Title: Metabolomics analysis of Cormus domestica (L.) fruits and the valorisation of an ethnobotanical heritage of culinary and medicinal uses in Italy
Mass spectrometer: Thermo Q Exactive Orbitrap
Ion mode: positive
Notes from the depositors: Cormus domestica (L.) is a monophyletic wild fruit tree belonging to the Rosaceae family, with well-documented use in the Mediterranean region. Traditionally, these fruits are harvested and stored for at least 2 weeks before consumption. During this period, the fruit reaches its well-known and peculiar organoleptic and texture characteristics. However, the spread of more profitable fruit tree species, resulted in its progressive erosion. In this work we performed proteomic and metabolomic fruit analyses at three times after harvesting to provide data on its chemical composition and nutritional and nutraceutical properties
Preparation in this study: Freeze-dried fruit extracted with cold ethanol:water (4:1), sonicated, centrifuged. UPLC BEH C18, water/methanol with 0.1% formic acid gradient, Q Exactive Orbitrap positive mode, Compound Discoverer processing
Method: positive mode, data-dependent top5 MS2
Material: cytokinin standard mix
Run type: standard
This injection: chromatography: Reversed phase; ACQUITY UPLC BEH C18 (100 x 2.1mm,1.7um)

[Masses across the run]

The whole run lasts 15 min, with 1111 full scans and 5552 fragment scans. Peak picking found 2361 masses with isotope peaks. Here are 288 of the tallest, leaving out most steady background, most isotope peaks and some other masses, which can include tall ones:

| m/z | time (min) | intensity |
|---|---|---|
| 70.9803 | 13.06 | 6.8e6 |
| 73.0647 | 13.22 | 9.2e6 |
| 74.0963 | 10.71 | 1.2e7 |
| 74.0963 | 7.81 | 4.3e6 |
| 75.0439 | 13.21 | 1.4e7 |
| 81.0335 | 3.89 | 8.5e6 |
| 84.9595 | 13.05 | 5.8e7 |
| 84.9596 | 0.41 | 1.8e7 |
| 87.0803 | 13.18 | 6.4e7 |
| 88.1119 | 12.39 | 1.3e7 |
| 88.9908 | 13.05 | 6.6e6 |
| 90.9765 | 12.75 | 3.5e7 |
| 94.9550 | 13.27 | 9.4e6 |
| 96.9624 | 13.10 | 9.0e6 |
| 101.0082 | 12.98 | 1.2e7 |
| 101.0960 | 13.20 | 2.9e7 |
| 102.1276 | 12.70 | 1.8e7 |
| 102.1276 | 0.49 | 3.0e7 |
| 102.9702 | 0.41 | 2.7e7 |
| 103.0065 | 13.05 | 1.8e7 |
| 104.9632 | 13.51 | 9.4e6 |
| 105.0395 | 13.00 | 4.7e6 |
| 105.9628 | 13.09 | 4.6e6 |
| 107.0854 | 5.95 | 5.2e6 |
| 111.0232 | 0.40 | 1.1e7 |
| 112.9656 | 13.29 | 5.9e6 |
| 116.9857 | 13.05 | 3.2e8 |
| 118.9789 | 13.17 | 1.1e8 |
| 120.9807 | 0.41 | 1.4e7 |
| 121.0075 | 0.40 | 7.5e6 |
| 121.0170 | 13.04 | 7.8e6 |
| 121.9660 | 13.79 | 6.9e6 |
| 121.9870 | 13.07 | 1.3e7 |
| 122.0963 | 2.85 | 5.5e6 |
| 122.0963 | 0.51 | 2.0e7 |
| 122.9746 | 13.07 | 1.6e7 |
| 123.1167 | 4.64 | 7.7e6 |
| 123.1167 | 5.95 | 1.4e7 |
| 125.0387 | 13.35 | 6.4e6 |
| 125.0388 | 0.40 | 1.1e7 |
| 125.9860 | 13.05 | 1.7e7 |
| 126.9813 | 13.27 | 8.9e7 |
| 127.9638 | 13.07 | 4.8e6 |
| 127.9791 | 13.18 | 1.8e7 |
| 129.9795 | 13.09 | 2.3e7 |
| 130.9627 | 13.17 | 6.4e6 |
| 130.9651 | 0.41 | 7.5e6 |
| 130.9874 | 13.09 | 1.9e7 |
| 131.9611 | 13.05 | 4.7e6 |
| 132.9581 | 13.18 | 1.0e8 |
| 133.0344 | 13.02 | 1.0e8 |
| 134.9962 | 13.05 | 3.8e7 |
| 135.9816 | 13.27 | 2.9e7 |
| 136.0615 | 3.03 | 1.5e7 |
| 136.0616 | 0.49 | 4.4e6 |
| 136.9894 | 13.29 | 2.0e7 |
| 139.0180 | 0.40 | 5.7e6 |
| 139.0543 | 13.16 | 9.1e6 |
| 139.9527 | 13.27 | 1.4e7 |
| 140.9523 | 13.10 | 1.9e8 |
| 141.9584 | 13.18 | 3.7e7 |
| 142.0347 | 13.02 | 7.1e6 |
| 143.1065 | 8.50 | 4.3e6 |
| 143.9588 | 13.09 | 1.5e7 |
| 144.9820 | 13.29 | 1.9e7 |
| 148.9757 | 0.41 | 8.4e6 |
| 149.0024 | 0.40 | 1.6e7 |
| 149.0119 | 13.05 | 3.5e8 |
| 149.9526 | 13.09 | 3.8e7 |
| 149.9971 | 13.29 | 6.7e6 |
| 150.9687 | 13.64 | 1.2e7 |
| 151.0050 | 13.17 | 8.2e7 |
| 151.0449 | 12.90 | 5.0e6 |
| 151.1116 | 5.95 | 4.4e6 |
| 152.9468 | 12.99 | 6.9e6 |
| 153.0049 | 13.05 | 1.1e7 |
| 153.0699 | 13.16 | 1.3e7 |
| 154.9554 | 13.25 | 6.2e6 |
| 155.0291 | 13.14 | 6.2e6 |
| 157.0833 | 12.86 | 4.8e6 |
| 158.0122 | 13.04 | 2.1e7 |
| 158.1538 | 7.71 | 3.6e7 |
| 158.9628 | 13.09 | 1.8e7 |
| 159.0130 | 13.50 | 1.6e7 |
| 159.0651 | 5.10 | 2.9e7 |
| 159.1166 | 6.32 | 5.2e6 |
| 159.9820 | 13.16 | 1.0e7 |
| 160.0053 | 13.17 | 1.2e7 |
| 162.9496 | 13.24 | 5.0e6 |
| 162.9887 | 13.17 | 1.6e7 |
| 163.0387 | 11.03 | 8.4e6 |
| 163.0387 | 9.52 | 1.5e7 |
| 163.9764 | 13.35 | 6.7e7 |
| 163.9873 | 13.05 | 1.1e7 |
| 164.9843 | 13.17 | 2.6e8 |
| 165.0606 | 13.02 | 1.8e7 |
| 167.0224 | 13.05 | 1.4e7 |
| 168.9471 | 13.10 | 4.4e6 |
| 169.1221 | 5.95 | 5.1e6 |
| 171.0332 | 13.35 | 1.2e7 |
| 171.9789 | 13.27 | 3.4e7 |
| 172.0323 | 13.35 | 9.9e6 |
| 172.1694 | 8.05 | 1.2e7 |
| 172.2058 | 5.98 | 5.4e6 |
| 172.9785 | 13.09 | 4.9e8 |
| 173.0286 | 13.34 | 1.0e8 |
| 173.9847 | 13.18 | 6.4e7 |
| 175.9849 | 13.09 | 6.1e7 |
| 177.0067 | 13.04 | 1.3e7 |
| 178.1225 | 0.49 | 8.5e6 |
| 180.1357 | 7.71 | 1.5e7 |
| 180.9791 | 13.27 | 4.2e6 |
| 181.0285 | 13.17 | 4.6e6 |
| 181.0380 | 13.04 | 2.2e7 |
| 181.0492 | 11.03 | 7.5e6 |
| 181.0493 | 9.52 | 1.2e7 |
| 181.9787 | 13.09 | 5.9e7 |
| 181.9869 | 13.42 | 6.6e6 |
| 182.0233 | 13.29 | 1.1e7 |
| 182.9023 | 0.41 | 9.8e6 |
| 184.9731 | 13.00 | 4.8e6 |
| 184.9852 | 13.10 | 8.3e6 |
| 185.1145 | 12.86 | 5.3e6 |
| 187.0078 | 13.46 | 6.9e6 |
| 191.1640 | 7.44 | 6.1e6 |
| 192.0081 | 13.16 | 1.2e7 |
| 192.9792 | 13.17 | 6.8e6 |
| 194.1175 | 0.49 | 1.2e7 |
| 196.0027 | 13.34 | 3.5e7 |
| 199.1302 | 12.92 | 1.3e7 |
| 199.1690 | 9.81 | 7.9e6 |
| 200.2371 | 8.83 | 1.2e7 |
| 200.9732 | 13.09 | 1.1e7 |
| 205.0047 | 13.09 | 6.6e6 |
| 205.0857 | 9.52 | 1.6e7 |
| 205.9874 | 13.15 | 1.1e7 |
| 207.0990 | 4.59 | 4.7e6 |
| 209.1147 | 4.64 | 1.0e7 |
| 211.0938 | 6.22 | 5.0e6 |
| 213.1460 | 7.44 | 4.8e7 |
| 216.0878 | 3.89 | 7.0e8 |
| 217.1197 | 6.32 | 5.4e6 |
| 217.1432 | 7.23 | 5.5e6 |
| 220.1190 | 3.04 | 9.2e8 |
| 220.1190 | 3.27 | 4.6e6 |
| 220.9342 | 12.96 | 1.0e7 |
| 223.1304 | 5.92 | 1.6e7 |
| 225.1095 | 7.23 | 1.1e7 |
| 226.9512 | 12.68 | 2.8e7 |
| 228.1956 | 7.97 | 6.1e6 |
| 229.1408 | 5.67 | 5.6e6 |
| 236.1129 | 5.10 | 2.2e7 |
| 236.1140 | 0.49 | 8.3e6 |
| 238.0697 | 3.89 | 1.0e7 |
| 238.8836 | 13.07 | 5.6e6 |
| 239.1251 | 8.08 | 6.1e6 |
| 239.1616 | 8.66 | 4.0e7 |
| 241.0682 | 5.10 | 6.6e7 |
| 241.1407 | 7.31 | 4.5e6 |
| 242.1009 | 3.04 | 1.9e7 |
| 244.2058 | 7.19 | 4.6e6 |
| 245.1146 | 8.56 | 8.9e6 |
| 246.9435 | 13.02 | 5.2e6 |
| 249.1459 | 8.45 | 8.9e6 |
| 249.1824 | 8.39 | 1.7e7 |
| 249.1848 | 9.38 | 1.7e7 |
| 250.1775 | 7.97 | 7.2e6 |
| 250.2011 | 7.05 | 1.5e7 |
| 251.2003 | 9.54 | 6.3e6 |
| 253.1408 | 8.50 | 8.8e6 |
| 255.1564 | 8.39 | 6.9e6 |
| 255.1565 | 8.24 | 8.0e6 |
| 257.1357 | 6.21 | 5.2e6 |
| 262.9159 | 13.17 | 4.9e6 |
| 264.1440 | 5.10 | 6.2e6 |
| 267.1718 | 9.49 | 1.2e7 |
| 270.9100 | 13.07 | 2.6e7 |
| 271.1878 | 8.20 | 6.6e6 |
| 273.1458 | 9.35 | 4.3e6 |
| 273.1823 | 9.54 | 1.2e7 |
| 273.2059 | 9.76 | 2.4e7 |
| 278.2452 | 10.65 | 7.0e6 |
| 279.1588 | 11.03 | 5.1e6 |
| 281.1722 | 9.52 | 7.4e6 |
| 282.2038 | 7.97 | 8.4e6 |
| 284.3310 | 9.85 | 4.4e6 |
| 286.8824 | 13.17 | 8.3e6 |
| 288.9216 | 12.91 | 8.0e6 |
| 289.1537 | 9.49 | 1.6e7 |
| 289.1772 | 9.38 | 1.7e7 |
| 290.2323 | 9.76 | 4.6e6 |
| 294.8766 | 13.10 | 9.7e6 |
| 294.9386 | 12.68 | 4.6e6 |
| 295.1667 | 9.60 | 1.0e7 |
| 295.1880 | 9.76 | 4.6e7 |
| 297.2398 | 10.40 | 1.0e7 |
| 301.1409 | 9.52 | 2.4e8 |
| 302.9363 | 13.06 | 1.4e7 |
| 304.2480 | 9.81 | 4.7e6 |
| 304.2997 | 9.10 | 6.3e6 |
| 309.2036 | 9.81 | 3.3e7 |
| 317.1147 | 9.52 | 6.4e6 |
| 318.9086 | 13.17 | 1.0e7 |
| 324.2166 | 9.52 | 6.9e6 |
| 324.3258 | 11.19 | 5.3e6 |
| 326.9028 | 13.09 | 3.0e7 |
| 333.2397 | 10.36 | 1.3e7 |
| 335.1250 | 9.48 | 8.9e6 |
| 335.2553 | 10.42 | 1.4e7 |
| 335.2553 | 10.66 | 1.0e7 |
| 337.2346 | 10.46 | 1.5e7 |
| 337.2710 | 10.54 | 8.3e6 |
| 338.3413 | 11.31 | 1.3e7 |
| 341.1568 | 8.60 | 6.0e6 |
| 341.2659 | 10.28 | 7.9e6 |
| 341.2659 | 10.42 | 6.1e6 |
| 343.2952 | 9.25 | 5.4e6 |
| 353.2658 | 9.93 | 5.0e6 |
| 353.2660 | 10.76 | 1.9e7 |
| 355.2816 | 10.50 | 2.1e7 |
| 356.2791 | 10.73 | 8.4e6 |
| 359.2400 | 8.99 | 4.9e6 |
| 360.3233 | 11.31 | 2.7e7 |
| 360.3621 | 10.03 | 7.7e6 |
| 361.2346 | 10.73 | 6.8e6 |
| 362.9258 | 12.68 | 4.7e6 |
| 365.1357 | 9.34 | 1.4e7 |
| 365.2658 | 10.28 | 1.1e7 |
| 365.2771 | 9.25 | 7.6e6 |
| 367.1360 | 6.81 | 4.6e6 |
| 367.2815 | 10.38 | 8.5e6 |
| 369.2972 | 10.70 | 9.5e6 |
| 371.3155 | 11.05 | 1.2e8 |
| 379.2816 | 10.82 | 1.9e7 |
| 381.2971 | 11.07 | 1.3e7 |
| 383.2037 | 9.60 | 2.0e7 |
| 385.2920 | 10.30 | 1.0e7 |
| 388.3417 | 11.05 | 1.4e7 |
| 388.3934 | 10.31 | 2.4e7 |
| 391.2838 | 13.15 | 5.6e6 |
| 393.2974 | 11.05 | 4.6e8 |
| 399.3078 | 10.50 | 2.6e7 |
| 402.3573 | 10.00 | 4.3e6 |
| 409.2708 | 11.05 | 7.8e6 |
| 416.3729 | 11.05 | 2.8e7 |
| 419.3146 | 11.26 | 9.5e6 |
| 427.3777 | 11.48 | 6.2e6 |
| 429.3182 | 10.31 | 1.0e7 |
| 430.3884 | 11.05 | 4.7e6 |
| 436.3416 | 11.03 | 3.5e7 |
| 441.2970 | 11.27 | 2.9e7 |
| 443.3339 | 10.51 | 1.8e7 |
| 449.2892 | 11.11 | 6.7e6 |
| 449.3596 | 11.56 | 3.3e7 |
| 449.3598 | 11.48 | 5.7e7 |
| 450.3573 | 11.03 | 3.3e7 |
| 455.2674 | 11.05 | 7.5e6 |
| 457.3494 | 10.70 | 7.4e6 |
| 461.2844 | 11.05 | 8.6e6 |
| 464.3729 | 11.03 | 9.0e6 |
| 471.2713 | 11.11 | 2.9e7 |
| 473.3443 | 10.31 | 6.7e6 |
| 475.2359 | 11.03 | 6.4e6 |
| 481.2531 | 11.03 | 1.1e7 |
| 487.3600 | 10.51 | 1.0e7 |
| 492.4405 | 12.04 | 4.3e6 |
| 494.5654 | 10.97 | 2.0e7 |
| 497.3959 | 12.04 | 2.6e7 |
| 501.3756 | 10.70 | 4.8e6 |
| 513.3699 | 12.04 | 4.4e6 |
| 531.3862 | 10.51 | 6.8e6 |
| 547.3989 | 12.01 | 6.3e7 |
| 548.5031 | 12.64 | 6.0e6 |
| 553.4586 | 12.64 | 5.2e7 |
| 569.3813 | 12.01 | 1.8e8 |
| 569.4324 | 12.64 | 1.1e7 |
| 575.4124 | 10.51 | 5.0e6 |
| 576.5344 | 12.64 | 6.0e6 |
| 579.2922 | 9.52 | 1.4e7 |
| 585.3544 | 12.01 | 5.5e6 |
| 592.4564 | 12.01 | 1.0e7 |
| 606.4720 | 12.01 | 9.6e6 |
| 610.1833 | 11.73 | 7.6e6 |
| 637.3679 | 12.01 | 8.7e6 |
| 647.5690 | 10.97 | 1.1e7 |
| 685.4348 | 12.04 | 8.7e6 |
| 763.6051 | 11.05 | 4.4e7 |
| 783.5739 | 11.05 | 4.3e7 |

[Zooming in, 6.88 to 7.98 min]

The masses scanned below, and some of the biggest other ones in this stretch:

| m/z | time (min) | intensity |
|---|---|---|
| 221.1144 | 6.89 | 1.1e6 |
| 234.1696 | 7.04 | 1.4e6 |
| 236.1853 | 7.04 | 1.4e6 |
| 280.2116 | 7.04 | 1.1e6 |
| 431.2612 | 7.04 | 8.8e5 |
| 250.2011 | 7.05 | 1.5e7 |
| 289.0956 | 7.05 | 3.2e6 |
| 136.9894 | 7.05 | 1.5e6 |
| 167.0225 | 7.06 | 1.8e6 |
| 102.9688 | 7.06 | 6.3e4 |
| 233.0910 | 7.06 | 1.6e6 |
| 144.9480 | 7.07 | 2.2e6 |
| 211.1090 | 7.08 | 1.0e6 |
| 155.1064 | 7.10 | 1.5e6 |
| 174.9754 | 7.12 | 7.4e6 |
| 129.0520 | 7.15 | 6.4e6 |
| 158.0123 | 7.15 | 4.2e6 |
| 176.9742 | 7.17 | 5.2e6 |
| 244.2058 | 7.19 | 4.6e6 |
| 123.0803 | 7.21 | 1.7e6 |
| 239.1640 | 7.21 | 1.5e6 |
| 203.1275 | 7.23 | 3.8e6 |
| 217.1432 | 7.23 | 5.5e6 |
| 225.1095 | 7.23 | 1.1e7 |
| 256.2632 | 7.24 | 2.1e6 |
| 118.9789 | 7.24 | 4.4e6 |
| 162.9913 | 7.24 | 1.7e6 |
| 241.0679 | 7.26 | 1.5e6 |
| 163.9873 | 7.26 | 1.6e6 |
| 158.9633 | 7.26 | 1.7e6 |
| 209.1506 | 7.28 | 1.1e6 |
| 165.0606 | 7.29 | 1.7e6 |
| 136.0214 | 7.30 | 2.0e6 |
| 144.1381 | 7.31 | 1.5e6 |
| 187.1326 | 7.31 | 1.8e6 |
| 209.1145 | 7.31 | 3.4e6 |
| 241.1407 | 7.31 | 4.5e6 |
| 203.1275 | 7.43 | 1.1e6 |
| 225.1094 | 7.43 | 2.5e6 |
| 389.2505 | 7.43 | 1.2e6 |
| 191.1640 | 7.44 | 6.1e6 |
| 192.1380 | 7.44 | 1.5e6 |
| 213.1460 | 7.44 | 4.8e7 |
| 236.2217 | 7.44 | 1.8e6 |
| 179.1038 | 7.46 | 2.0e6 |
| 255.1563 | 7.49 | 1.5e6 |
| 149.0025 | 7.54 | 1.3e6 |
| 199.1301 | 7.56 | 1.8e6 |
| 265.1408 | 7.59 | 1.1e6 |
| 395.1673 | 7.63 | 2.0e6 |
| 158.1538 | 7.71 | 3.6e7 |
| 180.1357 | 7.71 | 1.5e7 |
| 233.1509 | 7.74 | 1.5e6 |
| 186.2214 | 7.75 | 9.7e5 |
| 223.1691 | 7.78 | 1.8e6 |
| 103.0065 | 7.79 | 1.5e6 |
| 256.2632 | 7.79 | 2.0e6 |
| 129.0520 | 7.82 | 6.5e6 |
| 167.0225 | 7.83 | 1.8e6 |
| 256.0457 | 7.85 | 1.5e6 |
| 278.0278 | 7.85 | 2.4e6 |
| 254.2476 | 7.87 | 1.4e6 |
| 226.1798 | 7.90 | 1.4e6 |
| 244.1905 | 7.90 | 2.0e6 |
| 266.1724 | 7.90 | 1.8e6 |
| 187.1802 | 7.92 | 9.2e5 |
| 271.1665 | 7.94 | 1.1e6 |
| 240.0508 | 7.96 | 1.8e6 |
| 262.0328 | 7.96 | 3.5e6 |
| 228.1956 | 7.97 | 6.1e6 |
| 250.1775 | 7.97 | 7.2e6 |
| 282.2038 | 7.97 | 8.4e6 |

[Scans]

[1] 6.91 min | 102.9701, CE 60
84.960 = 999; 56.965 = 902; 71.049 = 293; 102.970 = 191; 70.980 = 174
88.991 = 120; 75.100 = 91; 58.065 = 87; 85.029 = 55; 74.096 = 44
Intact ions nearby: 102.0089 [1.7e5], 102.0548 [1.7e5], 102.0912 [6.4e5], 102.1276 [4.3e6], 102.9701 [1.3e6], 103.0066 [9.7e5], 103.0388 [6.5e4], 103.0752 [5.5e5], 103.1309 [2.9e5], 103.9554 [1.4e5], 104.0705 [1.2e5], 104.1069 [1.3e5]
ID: Reads as calcium adduct ion (CaCH3O3+). The spectrum may be mixed.

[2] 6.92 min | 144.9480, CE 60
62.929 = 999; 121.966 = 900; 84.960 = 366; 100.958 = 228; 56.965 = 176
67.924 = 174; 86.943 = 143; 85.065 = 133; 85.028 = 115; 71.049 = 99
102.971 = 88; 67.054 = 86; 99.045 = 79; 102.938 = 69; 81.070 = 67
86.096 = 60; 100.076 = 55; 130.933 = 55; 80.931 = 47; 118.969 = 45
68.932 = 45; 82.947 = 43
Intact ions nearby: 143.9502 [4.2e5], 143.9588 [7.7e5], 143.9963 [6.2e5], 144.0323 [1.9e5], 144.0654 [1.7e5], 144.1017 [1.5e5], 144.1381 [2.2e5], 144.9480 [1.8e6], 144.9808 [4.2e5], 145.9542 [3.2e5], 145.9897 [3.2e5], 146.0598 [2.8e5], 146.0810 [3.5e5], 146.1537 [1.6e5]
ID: Likely inorganic or metal-containing ion.

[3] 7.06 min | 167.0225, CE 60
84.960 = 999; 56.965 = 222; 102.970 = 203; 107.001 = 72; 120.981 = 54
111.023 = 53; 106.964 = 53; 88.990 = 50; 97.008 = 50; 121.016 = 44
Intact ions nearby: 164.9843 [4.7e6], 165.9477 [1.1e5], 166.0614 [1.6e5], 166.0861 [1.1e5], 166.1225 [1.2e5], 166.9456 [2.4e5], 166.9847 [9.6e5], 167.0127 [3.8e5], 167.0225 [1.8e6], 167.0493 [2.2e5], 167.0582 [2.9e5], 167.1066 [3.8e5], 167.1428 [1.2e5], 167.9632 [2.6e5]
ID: Likely inorganic or metal-containing ion. The spectrum may be mixed.

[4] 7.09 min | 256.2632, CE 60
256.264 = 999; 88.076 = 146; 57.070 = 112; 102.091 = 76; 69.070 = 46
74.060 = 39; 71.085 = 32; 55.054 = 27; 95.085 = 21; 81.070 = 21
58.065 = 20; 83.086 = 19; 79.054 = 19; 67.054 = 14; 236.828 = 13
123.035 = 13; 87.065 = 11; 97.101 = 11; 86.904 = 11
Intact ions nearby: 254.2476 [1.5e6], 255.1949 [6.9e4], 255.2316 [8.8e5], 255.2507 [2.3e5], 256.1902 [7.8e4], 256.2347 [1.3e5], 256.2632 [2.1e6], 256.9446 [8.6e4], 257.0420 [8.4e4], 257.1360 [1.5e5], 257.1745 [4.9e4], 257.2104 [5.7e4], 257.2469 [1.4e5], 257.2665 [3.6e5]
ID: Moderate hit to Palmitamide, CCCCCCCCCCCCCCCC(N)=O; C16H33NO as [M+H]+. The formula is firmer than the structure. The spectrum does not place double bonds or branches.
Fragment ions: 55.054 C4H7+ | 57.070 C4H9+ | 67.054 C5H7+ | 69.070 C5H9+ | 71.085 C5H11+ | 74.060 C3H8NO+ | 81.070 C6H9+ | 83.086 C6H11+ | 88.076 C4H10NO+ | 95.085 C7H11+ | 97.101 C7H13+ | 102.091 C5H12NO+ | 256.264 C16H34NO+ (precursor)

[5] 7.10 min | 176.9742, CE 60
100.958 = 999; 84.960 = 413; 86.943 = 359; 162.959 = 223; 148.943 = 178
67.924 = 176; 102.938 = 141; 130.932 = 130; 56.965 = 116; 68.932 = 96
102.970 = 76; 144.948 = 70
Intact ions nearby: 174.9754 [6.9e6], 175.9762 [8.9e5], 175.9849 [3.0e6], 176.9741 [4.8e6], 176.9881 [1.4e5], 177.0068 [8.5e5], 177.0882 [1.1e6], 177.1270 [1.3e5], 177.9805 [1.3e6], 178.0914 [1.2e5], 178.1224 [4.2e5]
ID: Likely inorganic or metal-containing ion.

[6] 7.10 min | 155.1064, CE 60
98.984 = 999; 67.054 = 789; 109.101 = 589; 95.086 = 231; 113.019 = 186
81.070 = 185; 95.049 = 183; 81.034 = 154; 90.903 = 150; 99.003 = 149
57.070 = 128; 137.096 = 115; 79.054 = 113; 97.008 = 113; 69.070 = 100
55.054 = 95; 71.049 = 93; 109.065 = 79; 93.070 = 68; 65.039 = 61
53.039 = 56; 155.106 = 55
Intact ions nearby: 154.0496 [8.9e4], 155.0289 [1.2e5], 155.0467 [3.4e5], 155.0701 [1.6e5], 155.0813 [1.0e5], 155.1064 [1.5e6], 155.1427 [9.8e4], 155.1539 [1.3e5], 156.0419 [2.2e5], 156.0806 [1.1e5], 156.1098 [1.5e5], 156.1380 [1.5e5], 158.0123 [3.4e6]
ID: C9H15O2+; most likely C9H14O2 as [M+H]+. No structure assigned.
Fragment ions: 53.039 C4H5+ | 55.054 C4H7+ | 57.070 C4H9+ (loss of C5H6O2) | 65.039 C5H5+ (loss of C4H10O2) | 67.054 C5H7+ (loss of C4H8O2) | 69.070 C5H9+ (loss of C4H6O2) | 71.049 C4H7O+ (loss of C5H8O) | 79.054 C6H7+ (loss of C3H8O2) | 81.034 C5H5O+ (loss of C4H10O) | 81.070 C6H9+ (loss of C3H6O2) | 93.070 C7H9+ (loss of C2H6O2) | 95.049 C6H7O+ (loss of C3H8O) | 95.086 C7H11+ (loss of C2H4O2) | 109.065 C7H9O+ (loss of C2H6O) | 109.101 C8H13+ (loss of CH2O2) | 137.096 C9H13O+ (loss of H2O) | 155.106 C9H15O2+ (precursor)

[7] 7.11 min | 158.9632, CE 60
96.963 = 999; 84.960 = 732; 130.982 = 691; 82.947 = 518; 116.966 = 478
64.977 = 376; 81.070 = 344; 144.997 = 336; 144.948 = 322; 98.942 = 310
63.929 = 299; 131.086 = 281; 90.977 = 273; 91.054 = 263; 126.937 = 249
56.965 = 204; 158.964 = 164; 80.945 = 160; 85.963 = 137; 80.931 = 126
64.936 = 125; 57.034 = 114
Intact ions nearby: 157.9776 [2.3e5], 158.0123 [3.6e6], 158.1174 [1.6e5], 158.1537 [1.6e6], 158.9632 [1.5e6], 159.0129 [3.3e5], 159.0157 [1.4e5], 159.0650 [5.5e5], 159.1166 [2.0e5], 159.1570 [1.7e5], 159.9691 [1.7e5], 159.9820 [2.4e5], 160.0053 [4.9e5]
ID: Likely salt cluster ion. The spectrum may be mixed.

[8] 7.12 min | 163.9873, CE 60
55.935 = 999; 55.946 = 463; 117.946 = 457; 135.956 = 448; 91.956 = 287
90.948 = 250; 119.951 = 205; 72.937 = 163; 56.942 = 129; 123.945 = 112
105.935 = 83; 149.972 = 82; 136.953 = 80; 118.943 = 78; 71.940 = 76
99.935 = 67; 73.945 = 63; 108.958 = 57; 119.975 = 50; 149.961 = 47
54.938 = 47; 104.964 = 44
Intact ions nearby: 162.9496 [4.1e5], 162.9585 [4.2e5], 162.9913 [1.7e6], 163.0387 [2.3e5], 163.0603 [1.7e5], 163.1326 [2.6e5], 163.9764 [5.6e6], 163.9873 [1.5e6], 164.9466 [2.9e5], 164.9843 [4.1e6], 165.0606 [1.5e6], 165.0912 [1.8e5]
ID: Losses from the precursor: C2H4 to 135.956, C2H6O to 117.946. Formula: undetermined. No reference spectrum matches. The spectrum may be mixed.

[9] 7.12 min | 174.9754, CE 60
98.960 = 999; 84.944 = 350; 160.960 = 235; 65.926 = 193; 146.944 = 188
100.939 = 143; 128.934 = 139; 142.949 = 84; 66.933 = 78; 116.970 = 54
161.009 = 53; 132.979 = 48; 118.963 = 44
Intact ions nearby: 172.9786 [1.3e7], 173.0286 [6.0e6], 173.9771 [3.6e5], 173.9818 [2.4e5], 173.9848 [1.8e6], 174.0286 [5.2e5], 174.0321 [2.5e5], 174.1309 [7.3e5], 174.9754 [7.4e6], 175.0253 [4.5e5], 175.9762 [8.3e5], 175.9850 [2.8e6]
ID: Likely inorganic or metal-containing ion.

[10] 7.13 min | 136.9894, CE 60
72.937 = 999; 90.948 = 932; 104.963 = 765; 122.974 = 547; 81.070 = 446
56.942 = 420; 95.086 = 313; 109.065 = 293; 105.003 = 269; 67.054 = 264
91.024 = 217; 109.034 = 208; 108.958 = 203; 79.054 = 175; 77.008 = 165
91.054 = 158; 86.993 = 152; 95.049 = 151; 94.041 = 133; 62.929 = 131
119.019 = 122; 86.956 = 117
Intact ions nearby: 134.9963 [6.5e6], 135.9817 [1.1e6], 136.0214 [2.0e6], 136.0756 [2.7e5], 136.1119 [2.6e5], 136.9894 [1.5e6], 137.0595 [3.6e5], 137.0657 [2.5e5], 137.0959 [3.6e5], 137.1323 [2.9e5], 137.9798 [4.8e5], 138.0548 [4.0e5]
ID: Likely inorganic or metal-containing ion. The spectrum may be mixed.

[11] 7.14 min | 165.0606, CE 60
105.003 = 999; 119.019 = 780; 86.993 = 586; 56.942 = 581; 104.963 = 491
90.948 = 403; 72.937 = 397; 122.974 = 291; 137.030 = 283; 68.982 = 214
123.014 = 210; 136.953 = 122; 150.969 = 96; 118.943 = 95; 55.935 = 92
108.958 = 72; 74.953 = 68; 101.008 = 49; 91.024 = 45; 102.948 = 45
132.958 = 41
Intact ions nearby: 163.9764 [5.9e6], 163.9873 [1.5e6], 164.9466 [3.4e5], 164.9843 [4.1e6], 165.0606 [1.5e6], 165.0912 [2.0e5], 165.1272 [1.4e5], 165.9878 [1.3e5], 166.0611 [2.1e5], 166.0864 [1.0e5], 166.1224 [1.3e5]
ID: Reads as magnesium adduct ion (MgC4H13O5+). The spectrum may be mixed.

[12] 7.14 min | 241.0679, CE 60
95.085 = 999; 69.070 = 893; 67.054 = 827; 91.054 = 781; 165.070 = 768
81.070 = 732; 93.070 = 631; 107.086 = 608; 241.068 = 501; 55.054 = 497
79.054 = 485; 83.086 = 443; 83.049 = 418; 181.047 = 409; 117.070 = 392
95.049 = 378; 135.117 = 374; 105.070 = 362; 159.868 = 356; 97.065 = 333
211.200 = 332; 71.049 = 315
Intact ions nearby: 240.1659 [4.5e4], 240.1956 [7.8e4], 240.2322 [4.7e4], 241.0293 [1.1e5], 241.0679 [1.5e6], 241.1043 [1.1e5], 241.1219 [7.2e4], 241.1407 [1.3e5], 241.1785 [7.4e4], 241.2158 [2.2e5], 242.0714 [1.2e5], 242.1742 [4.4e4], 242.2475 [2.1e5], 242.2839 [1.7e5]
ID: Tentatively triacetin, CC(=O)OCC(COC(C)=O)OC(C)=O (C9H14O6, [M+Na]+). A better scan would help confirm this.
Chance of each structure for C9H14O6 [M+Na]+: triacetin, CC(=O)OCC(COC(C)=O)OC(C)=O (0.67) | other (0.33)
Fragment ions: 55.054 C4H7+ | 67.054 C5H7+ | 69.070 C5H9+ | 71.049 C4H7O+ | 79.054 C6H7+ | 81.070 C6H9+ | 83.049 C5H7O+ | 83.086 C6H11+ | 91.054 C7H7+ | 93.070 C7H9+ | 95.049 C6H7O+ | 95.085 C7H11+ | 97.065 C6H9O+ | 105.070 C8H9+ | 181.047 C7H10NaO4+ (loss of C2H4O2) | 241.068 C9H14NaO6+ (precursor)

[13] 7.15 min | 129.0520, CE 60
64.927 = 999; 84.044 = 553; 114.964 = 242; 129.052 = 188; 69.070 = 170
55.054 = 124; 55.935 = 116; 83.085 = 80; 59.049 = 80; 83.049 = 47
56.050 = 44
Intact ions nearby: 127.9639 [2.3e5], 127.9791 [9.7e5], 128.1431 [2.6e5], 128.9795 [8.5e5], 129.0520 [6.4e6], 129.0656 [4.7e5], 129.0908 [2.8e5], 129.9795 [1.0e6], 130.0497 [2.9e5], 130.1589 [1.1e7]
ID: Tentative composition C4H10NaO3+. Some main peaks are unassigned, so the spectrum may be mixed.

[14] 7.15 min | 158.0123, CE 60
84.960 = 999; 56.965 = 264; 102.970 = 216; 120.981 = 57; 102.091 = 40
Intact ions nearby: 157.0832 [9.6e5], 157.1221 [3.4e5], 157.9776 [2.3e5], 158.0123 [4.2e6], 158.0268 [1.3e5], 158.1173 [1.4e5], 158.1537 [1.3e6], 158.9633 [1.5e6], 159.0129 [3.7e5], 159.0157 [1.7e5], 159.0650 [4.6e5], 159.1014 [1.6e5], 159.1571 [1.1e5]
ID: Likely inorganic or metal-containing ion.

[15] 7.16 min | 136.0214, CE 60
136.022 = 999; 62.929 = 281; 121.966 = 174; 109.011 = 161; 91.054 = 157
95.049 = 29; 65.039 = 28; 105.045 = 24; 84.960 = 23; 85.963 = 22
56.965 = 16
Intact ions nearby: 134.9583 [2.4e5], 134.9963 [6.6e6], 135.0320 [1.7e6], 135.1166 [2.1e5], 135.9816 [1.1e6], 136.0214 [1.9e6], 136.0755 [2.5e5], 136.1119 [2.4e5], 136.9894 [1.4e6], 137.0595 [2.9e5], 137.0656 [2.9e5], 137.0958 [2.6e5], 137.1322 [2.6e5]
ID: Tentative composition C7H6NS+. The spectrum may be mixed.

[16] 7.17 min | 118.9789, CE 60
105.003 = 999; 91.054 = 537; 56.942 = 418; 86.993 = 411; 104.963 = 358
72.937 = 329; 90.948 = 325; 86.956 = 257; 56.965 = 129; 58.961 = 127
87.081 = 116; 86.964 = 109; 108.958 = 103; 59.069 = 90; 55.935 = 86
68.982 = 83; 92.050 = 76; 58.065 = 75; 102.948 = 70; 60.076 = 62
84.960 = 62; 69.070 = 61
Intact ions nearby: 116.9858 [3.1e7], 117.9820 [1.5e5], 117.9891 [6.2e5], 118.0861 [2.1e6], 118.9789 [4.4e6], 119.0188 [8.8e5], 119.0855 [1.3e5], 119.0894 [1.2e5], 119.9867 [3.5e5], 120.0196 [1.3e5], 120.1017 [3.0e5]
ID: Losses from the precursor: C2H4 to 90.948, C2H6O to 72.937. Formula: undetermined. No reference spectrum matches.

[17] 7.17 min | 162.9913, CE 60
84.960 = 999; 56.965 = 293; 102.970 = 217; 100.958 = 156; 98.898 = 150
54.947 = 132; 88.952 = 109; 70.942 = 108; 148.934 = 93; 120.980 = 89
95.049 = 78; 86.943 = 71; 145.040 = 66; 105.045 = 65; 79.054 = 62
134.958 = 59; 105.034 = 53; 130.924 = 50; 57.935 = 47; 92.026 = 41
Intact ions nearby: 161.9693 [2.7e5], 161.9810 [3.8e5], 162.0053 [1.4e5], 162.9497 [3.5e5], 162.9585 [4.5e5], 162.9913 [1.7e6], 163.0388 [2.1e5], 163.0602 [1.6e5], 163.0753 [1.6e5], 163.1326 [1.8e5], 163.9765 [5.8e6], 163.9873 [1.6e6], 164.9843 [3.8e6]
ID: Likely inorganic or metal-containing ion. The spectrum may be mixed.

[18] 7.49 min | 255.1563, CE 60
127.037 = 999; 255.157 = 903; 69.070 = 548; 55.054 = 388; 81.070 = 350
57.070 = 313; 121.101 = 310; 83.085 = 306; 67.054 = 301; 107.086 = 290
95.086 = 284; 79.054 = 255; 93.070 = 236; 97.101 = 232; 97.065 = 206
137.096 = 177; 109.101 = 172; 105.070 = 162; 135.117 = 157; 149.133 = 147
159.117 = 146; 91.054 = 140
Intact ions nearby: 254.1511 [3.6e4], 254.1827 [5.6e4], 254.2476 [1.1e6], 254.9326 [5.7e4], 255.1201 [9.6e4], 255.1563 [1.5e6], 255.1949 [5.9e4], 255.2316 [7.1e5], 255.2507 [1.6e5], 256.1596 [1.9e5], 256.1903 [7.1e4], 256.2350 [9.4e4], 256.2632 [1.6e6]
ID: Tentative composition C12H24NaO4+.
Fragment ions: 55.054 C4H7+ | 57.070 C4H9+ | 67.054 C5H7+ | 69.070 C5H9+ | 79.054 C6H7+ | 81.070 C6H9+ | 83.085 C6H11+ | 91.054 C7H7+ | 93.070 C7H9+ | 95.086 C7H11+ | 97.065 C6H9O+ | 97.101 C7H13+ | 105.070 C8H9+ | 107.086 C8H11+ | 109.101 C8H13+ | 121.101 C9H13+ | 127.037 C4H8NaO3+ | 135.117 C10H15+ | 137.096 C9H13O+ | 149.133 C11H17+ | 159.117 C12H15+ | 255.157 C12H24NaO4+ (precursor)

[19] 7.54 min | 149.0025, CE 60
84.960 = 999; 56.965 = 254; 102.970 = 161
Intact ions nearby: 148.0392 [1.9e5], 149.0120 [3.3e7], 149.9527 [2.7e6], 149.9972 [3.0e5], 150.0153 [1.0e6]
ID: Likely inorganic or metal-containing ion. The spectrum may be mixed.

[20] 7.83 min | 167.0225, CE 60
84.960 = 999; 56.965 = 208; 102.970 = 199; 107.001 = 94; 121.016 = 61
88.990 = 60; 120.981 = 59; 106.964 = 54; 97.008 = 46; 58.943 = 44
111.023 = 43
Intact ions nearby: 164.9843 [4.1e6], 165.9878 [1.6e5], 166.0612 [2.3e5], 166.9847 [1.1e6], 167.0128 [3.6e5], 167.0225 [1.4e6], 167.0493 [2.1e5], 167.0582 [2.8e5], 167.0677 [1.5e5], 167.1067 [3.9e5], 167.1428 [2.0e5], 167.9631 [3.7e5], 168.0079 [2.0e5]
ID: Likely inorganic or metal-containing ion. The spectrum may be mixed.

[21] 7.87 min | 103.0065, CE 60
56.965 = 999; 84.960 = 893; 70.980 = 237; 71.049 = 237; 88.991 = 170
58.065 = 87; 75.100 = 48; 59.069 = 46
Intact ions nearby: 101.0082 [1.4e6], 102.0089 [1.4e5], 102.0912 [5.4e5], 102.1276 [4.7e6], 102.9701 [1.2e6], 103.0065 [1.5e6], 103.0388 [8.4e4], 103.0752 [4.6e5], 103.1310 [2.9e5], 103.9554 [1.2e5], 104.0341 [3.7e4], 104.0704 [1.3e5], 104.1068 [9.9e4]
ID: Likely inorganic or metal-containing ion. The spectrum may be mixed.

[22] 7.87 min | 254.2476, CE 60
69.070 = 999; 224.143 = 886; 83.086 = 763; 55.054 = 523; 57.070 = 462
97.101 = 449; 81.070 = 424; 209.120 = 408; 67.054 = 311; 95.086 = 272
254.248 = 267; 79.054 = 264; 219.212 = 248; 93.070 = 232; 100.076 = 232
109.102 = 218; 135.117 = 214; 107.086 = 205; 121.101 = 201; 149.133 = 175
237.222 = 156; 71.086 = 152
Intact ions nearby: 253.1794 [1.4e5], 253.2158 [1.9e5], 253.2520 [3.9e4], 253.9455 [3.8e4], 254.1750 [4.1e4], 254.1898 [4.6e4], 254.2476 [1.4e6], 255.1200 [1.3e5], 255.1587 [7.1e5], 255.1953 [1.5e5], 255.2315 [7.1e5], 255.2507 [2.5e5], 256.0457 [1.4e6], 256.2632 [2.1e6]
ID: Tentatively the lipid FA 16:1 amide (C16H31NO, [M+H]+).
Fragment ions: 55.054 C4H7+ | 57.070 C4H9+ | 67.054 C5H7+ | 69.070 C5H9+ | 71.086 C5H11+ | 79.054 C6H7+ | 81.070 C6H9+ | 83.086 C6H11+ | 93.070 C7H9+ | 95.086 C7H11+ | 97.101 C7H13+ | 100.076 C5H10NO+ | 107.086 C8H11+ | 109.102 C8H13+ | 121.101 C9H13+ | 135.117 C10H15+ | 219.212 C16H27+ (loss of H2O + NH3) | 237.222 C16H29O+ (loss of NH3) | 254.248 C16H32NO+ (precursor)

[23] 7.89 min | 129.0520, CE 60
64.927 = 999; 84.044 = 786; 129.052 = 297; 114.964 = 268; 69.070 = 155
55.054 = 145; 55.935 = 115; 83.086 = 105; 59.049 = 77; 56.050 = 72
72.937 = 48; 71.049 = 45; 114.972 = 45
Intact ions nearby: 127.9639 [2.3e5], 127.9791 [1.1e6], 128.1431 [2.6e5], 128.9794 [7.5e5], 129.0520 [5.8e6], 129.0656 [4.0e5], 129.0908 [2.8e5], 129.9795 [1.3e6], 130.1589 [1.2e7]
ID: Tentative composition C4H10NaO3+. Some main peaks are unassigned, so the spectrum may be mixed.

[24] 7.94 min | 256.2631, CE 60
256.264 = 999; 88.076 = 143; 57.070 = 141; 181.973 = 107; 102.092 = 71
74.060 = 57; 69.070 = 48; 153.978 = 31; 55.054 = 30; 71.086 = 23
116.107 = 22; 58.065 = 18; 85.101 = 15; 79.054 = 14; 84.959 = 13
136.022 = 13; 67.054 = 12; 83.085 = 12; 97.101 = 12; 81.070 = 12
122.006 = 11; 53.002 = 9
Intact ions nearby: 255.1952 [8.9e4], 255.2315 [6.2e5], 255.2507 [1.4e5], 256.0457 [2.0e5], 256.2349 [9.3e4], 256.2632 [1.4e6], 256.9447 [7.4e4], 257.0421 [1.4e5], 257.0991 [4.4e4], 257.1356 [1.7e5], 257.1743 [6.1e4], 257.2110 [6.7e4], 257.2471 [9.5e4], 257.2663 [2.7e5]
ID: [M+H]+ of C16H33NO; a weak lead is Palmitamide, CCCCCCCCCCCCCCCC(N)=O or something close to it.
Fragment ions: 55.054 C4H7+ | 57.070 C4H9+ | 58.065 C3H8N+ | 67.054 C5H7+ | 69.070 C5H9+ | 71.086 C5H11+ | 74.060 C3H8NO+ | 79.054 C6H7+ | 81.070 C6H9+ | 83.085 C6H11+ | 85.101 C6H13+ | 88.076 C4H10NO+ | 97.101 C7H13+ | 102.092 C5H12NO+ | 116.107 C6H14NO+ | 256.264 C16H34NO+ (precursor)

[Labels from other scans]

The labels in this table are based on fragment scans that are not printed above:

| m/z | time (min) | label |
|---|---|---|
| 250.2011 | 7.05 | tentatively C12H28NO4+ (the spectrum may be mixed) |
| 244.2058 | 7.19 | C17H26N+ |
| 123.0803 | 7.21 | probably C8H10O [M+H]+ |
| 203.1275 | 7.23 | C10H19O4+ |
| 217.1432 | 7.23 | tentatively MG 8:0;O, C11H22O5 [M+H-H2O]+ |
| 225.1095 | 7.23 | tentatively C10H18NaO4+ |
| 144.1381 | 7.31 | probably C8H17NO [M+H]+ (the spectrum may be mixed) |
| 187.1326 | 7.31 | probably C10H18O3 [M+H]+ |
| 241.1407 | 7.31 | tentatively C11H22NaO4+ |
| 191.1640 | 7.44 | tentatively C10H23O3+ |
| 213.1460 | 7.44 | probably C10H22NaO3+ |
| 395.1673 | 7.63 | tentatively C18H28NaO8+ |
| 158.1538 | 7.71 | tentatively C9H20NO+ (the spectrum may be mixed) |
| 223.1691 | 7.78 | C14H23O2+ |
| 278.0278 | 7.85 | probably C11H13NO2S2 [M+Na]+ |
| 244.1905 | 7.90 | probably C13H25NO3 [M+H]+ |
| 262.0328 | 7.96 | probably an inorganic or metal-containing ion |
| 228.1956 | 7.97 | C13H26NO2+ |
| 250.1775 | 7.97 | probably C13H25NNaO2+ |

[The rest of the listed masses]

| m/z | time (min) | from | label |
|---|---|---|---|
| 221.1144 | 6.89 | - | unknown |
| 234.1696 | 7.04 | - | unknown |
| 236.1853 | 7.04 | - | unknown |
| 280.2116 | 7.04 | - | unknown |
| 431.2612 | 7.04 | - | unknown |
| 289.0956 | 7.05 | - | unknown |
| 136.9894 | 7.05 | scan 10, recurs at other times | probably an inorganic or metal-containing ion (perhaps background, or a peak's tail) |
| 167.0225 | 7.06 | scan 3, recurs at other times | probably an inorganic or metal-containing ion (perhaps background, or a peak's tail) |
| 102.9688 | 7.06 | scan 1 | probably a calcium adduct ion |
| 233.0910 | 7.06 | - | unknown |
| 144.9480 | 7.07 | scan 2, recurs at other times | probably an inorganic or metal-containing ion (perhaps background, or a peak's tail) |
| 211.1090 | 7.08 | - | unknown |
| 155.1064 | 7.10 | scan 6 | probably C9H14O2 [M+H]+ |
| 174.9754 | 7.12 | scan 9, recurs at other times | probably an inorganic or metal-containing ion (perhaps background, or a peak's tail) |
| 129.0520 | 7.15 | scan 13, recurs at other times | tentatively C4H10NaO3+ (the spectrum may be mixed) (perhaps background, or a peak's tail) |
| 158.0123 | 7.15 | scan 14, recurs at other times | probably an inorganic or metal-containing ion (perhaps background, or a peak's tail) |
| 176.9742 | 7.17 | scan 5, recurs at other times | probably an inorganic or metal-containing ion (perhaps background, or a peak's tail) |
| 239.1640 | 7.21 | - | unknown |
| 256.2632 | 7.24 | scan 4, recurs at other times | tentatively Palmitamide or an isomer, C16H33NO [M+H]+, usually a lab contaminant (perhaps background, or a peak's tail) |
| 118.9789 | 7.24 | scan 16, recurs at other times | unknown (perhaps background, or a peak's tail) |
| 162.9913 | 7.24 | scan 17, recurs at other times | probably an inorganic or metal-containing ion (perhaps background, or a peak's tail) |
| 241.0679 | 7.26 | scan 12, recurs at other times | tentatively triacetin, C9H14O6 [M+Na]+ (perhaps background, or a peak's tail) |
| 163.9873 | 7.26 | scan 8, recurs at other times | unknown (perhaps background, or a peak's tail) |
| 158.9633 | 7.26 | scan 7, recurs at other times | probably a salt cluster ion (perhaps background, or a peak's tail) |
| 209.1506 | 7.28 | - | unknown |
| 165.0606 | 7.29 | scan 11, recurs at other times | probably a magnesium adduct ion (perhaps background, or a peak's tail) |
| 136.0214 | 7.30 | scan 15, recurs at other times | tentatively C7H6NS+ (the spectrum may be mixed) (perhaps background, or a peak's tail) |
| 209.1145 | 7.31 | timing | probably [M+Na]+ of the molecule that gives 187.1326 (C10H18O3) |
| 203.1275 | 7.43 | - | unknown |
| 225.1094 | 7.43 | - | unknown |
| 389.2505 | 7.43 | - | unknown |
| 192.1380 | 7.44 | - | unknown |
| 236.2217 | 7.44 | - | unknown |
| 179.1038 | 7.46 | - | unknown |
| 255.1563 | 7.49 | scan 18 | tentatively C12H24NaO4+ |
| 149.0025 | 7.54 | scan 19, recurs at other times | probably an inorganic or metal-containing ion (perhaps background, or a peak's tail) |
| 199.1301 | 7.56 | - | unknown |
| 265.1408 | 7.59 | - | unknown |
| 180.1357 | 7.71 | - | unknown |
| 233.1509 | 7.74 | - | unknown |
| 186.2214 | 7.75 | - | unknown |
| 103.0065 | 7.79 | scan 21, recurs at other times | probably an inorganic or metal-containing ion (perhaps background, or a peak's tail) |
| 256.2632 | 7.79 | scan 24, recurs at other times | tentatively Palmitamide or an isomer, C16H33NO [M+H]+, usually a lab contaminant (perhaps background, or a peak's tail) |
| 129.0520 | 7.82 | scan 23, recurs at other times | tentatively C4H10NaO3+ (the spectrum may be mixed) (perhaps background, or a peak's tail) |
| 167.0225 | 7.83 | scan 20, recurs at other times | probably an inorganic or metal-containing ion (perhaps background, or a peak's tail) |
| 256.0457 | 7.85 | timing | probably [M+H]+ of the molecule that gives 278.0278 (C11H13NO2S2) |
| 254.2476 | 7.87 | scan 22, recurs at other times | tentatively FA 16:1 amide, C16H31NO [M+H]+, usually a lab contaminant (perhaps background, or a peak's tail) |
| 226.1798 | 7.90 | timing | probably [M+H-H2O]+ of the molecule that gives 244.1905 (C13H25NO3) |
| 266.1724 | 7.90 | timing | probably [M+Na]+ of the molecule that gives 244.1905 (C13H25NO3) |
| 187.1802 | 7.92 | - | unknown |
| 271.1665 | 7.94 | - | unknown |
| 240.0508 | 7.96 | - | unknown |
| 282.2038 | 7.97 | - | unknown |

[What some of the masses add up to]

- At 7.31 min, 2 masses probably come from one molecule, C10H18O3: 187.1326 [M+H]+ and 209.1145 [M+Na]+.
- At 7.85 min, 2 masses probably come from one molecule, C11H13NO2S2: 278.0278 [M+Na]+ and 256.0457 [M+H]+.
- At 7.90 min, 3 masses probably come from one molecule, C13H25NO3: 244.1905 [M+H]+, 266.1724 [M+Na]+ and 226.1798 [M+H-H2O]+.